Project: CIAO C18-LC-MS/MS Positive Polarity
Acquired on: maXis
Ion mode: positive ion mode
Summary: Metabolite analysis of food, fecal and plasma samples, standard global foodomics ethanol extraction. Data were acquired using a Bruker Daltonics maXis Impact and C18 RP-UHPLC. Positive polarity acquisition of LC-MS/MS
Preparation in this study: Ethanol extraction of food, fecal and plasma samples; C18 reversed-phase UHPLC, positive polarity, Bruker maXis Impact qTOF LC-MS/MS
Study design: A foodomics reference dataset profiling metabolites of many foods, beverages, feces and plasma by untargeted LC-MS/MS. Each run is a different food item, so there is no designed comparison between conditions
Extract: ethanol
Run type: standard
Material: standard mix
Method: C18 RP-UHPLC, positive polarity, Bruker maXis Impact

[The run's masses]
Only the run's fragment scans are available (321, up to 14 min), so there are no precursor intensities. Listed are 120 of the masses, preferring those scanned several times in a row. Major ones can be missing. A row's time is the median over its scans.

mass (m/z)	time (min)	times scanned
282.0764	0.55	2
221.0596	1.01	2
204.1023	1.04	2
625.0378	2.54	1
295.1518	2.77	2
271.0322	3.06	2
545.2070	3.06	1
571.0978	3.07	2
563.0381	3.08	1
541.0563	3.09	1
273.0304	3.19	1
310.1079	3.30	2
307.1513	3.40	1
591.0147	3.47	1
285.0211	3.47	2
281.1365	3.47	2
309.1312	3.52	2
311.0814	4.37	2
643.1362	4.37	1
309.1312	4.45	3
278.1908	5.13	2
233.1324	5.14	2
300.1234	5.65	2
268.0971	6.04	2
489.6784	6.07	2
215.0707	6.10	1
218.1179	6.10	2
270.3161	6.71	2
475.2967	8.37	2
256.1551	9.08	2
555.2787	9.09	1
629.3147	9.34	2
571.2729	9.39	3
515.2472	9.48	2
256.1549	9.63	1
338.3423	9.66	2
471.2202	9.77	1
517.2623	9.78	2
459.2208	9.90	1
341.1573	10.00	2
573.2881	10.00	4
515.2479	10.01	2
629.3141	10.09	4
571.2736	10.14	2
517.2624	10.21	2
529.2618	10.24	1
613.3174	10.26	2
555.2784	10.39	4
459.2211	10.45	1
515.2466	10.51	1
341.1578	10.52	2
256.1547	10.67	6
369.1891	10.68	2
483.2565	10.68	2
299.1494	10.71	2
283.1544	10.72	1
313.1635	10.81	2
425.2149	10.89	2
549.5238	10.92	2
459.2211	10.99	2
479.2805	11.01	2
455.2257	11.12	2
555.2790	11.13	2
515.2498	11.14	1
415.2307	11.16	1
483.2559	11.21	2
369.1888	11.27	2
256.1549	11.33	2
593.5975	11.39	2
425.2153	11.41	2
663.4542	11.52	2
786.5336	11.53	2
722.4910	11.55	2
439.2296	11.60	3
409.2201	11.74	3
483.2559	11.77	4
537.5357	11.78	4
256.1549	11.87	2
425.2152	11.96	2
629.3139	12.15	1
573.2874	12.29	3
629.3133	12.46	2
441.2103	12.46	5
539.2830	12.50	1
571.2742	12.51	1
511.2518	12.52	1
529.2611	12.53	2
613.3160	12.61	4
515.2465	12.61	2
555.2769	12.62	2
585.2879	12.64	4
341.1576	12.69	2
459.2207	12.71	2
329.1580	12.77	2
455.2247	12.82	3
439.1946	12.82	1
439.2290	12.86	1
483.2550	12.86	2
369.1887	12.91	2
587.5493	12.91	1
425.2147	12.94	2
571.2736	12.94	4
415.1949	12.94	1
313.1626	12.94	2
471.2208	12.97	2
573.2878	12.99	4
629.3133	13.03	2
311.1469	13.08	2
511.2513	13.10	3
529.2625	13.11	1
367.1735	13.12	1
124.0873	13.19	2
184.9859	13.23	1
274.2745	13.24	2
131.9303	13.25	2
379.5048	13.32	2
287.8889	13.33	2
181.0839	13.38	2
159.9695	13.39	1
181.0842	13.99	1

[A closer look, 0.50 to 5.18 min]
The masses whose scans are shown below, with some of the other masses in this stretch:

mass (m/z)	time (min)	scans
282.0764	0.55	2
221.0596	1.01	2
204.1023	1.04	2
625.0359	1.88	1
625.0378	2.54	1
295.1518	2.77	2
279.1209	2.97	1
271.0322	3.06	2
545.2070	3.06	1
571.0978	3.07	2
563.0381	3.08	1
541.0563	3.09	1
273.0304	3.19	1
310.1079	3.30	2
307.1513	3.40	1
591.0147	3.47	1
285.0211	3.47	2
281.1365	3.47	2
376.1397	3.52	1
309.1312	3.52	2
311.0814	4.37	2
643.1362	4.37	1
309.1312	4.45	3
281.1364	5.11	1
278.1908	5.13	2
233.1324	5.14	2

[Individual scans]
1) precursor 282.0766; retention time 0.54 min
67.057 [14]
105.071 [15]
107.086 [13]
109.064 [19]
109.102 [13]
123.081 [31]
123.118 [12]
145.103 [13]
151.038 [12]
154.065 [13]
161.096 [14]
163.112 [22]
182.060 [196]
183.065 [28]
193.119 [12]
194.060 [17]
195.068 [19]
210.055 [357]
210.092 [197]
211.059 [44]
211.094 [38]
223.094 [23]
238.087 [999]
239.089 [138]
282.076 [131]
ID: C16H12NO4+; most likely C16H11NO4 as [M+H]+. No structure assigned.
Fragment ions: 282.076 = C16H12NO4+ precursor; 238.087 = C15H12NO2+ loss of CO2; 210.092 = C14H12NO+ loss of C2O3; 210.055 = C13H8NO2+ loss of C3H4O2; 182.060 = C12H8NO+

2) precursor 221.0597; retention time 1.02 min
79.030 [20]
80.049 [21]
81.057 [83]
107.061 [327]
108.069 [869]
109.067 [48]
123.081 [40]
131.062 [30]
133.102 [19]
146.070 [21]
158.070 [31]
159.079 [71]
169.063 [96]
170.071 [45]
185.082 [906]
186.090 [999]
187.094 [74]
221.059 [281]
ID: C10H10ClN4+; most likely C10H9ClN4 as [M+H]+. No structure assigned.
Structure candidates for C10H9ClN4 [M+H]+, most likely first: 4-N-(6-chloropyridazin-3-yl)benzene-1,4-diamine, Nc1ccc(Nc2ccc(Cl)nn2)cc1, p=29%; 4-N-(5-chloropyrimidin-2-yl)benzene-1,4-diamine, Nc1ccc(Nc2ncc(Cl)cn2)cc1, p=4%; Nc1ccc(Nc2nccc(Cl)n2)cc1 (in silico), p=3%; not listed, p=64%
Fragment ions: 221.059 = C10H10ClN4+ precursor; 186.090 = C10H10N4+•; 185.082 = C10H9N4+ loss of HCl; 170.071 = C10H8N3+ loss of H2ClN; 108.069 = C6H8N2+•; 107.061 = C6H7N2+

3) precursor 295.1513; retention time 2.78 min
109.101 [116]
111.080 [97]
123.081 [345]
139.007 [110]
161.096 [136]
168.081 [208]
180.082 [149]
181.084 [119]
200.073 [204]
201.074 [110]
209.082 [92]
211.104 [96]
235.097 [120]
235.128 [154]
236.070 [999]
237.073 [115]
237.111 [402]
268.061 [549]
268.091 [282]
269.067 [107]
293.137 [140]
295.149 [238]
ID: Small ions: 109.101 C8H13+.

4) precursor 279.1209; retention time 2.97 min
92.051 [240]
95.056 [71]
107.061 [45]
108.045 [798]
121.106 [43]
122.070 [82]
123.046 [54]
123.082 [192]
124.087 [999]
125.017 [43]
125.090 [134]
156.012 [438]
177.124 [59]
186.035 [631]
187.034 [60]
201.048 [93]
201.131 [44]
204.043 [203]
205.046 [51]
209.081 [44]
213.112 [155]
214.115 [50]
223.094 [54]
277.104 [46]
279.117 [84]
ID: Small ions: 108.045 C6H6NO+, 92.051 C6H6N+.

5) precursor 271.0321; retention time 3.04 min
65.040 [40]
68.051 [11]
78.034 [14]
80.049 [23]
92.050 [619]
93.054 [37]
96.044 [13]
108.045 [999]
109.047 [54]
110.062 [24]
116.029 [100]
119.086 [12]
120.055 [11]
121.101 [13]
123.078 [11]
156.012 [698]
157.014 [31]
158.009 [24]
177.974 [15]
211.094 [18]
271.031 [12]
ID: Level 2: sulfamethizole | C9H10N4O2S2 | [M+H]+ | Cc1nnc(NS(=O)(=O)c2ccc(N)cc2)s1. Compound class: Benzenoids / Benzene and substituted derivatives.
Fragment ions: 271.031 = C9H11N4O2S2+ precursor; 156.012 = C6H6NO2S+ (*S(=O)(=O)c1ccc(N)cc1); 120.055 = C6H6N3+; 108.045 = C6H6NO+; 92.050 = C6H6N+ (*c1ccc(N)cc1); 80.049 = C5H6N+; 65.040 = C5H5+

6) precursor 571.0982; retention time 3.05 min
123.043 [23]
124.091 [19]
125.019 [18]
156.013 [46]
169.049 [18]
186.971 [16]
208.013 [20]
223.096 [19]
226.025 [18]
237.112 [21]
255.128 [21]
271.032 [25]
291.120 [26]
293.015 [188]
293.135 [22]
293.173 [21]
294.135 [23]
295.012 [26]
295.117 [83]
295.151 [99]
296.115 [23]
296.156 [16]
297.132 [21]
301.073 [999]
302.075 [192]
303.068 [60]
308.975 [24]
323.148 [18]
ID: Formula candidates: C25H25NaO12P+ 0.10.

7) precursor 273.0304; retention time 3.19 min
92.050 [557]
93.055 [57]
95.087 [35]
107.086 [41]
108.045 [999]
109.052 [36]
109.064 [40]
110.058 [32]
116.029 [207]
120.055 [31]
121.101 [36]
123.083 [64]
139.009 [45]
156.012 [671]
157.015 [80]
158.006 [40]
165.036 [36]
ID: Small ions: 92.050 C6H6N+. Formula candidates: C11H10N2NaO3S+ 0.09.

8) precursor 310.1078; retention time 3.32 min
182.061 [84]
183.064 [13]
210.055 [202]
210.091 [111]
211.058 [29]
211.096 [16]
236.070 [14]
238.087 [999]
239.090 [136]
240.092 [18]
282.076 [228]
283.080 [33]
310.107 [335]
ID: Ion formula probably C18H16NO4+.
Fragment ions: 310.107 = C18H16NO4+ precursor; 282.076 = C16H12NO4+ loss of C2H4; 238.087 = C15H12NO2+ loss of C3H4O2; 210.091 = C14H12NO+; 210.055 = C13H8NO2+; 182.061 = C12H8NO+

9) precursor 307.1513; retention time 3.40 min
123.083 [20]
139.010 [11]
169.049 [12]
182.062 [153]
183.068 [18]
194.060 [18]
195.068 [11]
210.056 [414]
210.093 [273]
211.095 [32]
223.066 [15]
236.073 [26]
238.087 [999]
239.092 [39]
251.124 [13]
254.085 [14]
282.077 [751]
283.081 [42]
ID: Ion formula probably C15H24NaO5+. Another ion of the same compound would help confirm this. Much of the strong signal is not assigned to this ion.

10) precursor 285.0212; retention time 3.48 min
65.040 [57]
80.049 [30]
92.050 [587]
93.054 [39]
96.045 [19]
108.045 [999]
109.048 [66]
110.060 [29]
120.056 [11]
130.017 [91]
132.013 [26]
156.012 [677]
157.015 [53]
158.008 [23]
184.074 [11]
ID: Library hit: Sulfachloropyridazine; C10H9ClN4O2S; [M+H]+; Clc1ccc(NS(=O)(=O)c2ccc(N)cc2)nn1. Compound class: Benzenoids / Benzene and substituted derivatives.
Fragment ions: 156.012 = C6H6NO2S+ (*S(=O)(=O)c1ccc(N)cc1); 130.017 = C4H5ClN3+ (*Nc1ccc(Cl)nn1); 120.056 = C6H6N3+; 110.060 = C6H8NO+; 108.045 = C6H6NO+; 92.050 = C6H6N+ (*c1ccc(N)cc1); 80.049 = C5H6N+; 65.040 = C5H5+

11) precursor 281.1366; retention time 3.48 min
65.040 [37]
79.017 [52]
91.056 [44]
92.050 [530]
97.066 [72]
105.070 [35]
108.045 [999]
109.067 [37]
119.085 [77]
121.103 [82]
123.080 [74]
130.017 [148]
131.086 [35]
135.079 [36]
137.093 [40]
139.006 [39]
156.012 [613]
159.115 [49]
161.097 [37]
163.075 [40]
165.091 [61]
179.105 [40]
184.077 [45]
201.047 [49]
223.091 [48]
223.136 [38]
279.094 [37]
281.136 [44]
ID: Small ions: 97.066 C6H9O+, 92.050 C6H6N+, 79.017 C5H3O+.

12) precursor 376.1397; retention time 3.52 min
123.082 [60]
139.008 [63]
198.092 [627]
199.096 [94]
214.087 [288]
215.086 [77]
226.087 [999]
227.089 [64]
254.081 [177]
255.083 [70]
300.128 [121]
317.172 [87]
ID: C19H22NO7+; most likely C19H21NO7 as [M+H]+. No structure assigned.
Fragment ions: 254.081 = C15H12NO3+; 226.087 = C14H12NO2+; 215.086 = C17H11+; 214.087 = C13H12NO2+; 198.092 = C13H12NO+

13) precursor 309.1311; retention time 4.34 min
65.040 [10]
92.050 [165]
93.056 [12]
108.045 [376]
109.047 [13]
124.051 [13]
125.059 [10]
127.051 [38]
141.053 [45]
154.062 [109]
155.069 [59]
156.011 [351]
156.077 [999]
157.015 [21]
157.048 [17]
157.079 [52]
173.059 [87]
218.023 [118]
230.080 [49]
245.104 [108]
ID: Small ions: 108.045 C6H6NO+, 92.050 C6H6N+.

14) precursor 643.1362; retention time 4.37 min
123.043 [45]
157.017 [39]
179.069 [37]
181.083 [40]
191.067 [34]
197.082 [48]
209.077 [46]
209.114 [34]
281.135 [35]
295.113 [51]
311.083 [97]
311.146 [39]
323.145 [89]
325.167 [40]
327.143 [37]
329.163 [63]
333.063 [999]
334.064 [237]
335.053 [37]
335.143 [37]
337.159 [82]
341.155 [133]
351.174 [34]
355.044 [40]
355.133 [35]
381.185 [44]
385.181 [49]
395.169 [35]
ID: Composition C24H28N8NaO8S2+; not identified further. A better scan would help confirm this.

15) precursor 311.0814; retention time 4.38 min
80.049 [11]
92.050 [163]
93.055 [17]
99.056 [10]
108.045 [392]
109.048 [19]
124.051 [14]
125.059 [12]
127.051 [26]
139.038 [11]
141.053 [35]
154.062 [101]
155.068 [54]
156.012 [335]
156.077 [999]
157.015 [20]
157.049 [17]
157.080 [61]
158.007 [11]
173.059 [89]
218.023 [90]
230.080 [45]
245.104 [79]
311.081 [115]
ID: Likely Sulfadimethoxine, COc1cc(NS(=O)(=O)c2ccc(N)cc2)nc(OC)n1 (C12H14N4O4S, [M+H]+). Class: Benzene and substituted derivatives.
Structure candidates for C12H14N4O4S [M+H]+, most likely first: Sulfadimethoxine, COc1cc(NS(=O)(=O)c2ccc(N)cc2)nc(OC)n1, p=79%; sulphamoprine, COc1cc(OC)nc(NS(=O)(=O)c2ccc(N)cc2)n1, p=9%; Sulfadoxine, COc1ncnc(NS(=O)(=O)c2ccc(N)cc2)c1OC, p=5%; not listed, p=7%
Fragment ions: 311.081 = C12H15N4O4S+ precursor; 245.104 = C12H13N4O2+ loss of H2O2S; 218.023 = C6H8N3O4S+ (*S(=O)(=O)Nc1cc(OC)nc(OC)n1); 156.077 = C6H10N3O2+ (*Nc1cc(OC)nc(OC)n1); 156.012 = C6H6NO2S+ (*S(=O)(=O)c1ccc(N)cc1); 154.062 = C6H8N3O2+ (*Nc1cc(OC)nc(OC)n1); 108.045 = C6H6NO+; 92.050 = C6H6N+ (*c1ccc(N)cc1)

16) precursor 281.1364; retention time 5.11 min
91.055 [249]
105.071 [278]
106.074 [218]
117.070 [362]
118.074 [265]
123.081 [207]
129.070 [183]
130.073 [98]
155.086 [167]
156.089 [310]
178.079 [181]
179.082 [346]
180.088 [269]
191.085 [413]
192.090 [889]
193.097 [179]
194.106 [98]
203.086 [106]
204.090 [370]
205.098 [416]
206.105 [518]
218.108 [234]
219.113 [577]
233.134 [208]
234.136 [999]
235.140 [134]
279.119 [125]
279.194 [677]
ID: Mass differences fit CH4S to 233.134, C2H5NO2 to 206.105. Small ions: 155.086 C12H11+, 129.070 C10H9+, 117.070 C9H9+, 105.071 C8H9+, 91.055 C7H7+.

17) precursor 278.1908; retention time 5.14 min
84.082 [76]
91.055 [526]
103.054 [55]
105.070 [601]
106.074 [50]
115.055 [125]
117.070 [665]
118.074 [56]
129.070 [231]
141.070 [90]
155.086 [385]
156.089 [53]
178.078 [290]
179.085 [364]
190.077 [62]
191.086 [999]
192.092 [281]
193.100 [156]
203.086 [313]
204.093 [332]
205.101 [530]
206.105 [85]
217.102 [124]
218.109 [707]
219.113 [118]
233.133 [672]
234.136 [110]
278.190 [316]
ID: [M+H]+, C20H23N, C(C=C1c2ccccc2CCc2ccccc21)CN(C)C, Amitriptyline [level 2]. Class: Benzenoids > Dibenzocycloheptenes.
Fragment ions: 278.190 = C20H24N+ precursor; 233.133 = C18H17+ loss of C2H7N; 218.109 = C17H14+•; 205.101 = C16H13+ (*C=C1c2ccccc2CCc2ccccc21); 204.093 = C16H12+•; 193.100 = C15H13+ loss of C5H11N; 191.086 = C15H11+ loss of C5H13N; 179.085 = C14H11+ loss of C6H13N; 178.078 = C14H10+•; 155.086 = C12H11+; 141.070 = C11H9+; 129.070 = C10H9+; 117.070 = C9H9+; 115.055 = C9H7+; 105.070 = C8H9+; 103.054 = C8H7+; 91.055 = C7H7+ benzyl/tropylium; 84.082 = C5H10N+

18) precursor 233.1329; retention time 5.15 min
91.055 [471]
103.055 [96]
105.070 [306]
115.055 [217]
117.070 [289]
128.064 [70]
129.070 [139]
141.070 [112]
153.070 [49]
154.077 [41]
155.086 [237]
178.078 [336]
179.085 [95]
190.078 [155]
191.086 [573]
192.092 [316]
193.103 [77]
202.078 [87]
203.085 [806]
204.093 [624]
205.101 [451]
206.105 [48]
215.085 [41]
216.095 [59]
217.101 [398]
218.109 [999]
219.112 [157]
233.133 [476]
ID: Composition C18H17+; not identified further. Class: Dibenzocycloheptenes.
Fragment ions: 233.133 = C18H17+ precursor; 218.109 = C17H14+•; 217.101 = C17H13+ loss of CH4; 205.101 = C16H13+ loss of C2H4; 204.093 = C16H12+•; 203.085 = C16H11+ loss of C2H6; 192.092 = C15H12+•; 191.086 = C15H11+ loss of C3H6; 190.078 = C15H10+•; 178.078 = C14H10+•; 155.086 = C12H11+ loss of C6H6; 153.070 = C12H9+ loss of C6H8; 141.070 = C11H9+ loss of C7H8; 129.070 = C10H9+; 117.070 = C9H9+; 115.055 = C9H7+; 105.070 = C8H9+; 103.055 = C8H7+; 91.055 = C7H7+

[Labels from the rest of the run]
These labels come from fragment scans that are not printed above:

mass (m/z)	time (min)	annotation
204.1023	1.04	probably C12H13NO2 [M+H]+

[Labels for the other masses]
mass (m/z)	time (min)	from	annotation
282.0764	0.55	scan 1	probably C16H11NO4 [M+H]+
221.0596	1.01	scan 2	probably C10H9ClN4 [M+H]+
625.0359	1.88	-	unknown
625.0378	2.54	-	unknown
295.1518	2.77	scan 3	unknown
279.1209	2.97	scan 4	unknown
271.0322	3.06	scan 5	putatively sulfamethizole, C9H10N4O2S2 [M+H]+, often an added standard
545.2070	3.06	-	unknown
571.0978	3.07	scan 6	unknown
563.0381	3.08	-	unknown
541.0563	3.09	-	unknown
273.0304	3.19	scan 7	unknown
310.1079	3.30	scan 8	tentatively C18H16NO4+
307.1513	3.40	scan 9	tentatively C15H24NaO5+ (the spectrum may be mixed)
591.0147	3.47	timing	probably [2M+Na]+ of the molecule that gives 285.0211 (putatively Sulfachloropyridazine), often an added standard
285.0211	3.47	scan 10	putatively Sulfachloropyridazine, C10H9ClN4O2S [M+H]+, often an added standard
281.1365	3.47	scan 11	unknown
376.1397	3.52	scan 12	probably C19H21NO7 [M+H]+
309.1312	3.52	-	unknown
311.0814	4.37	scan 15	likely Sulfadimethoxine, C12H14N4O4S [M+H]+, often an added standard
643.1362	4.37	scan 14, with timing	probably [2M+Na]+ of the molecule that gives 311.0814 (likely Sulfadimethoxine), often an added standard
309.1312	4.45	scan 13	unknown
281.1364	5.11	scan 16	unknown
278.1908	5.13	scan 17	putatively Amitriptyline, C20H23N [M+H]+
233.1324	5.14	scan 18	C18H17+

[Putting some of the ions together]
- At 3.47 min, 2 masses probably come from one molecule, putatively Sulfachloropyridazine (C10H9ClN4O2S), often an added standard: 285.0211 [M+H]+ and 591.0147 [2M+Na]+.
- At 4.37 min, 2 masses probably come from one molecule, likely Sulfadimethoxine (C12H14N4O4S), often an added standard: 311.0814 [M+H]+ and 643.1362 [2M+Na]+.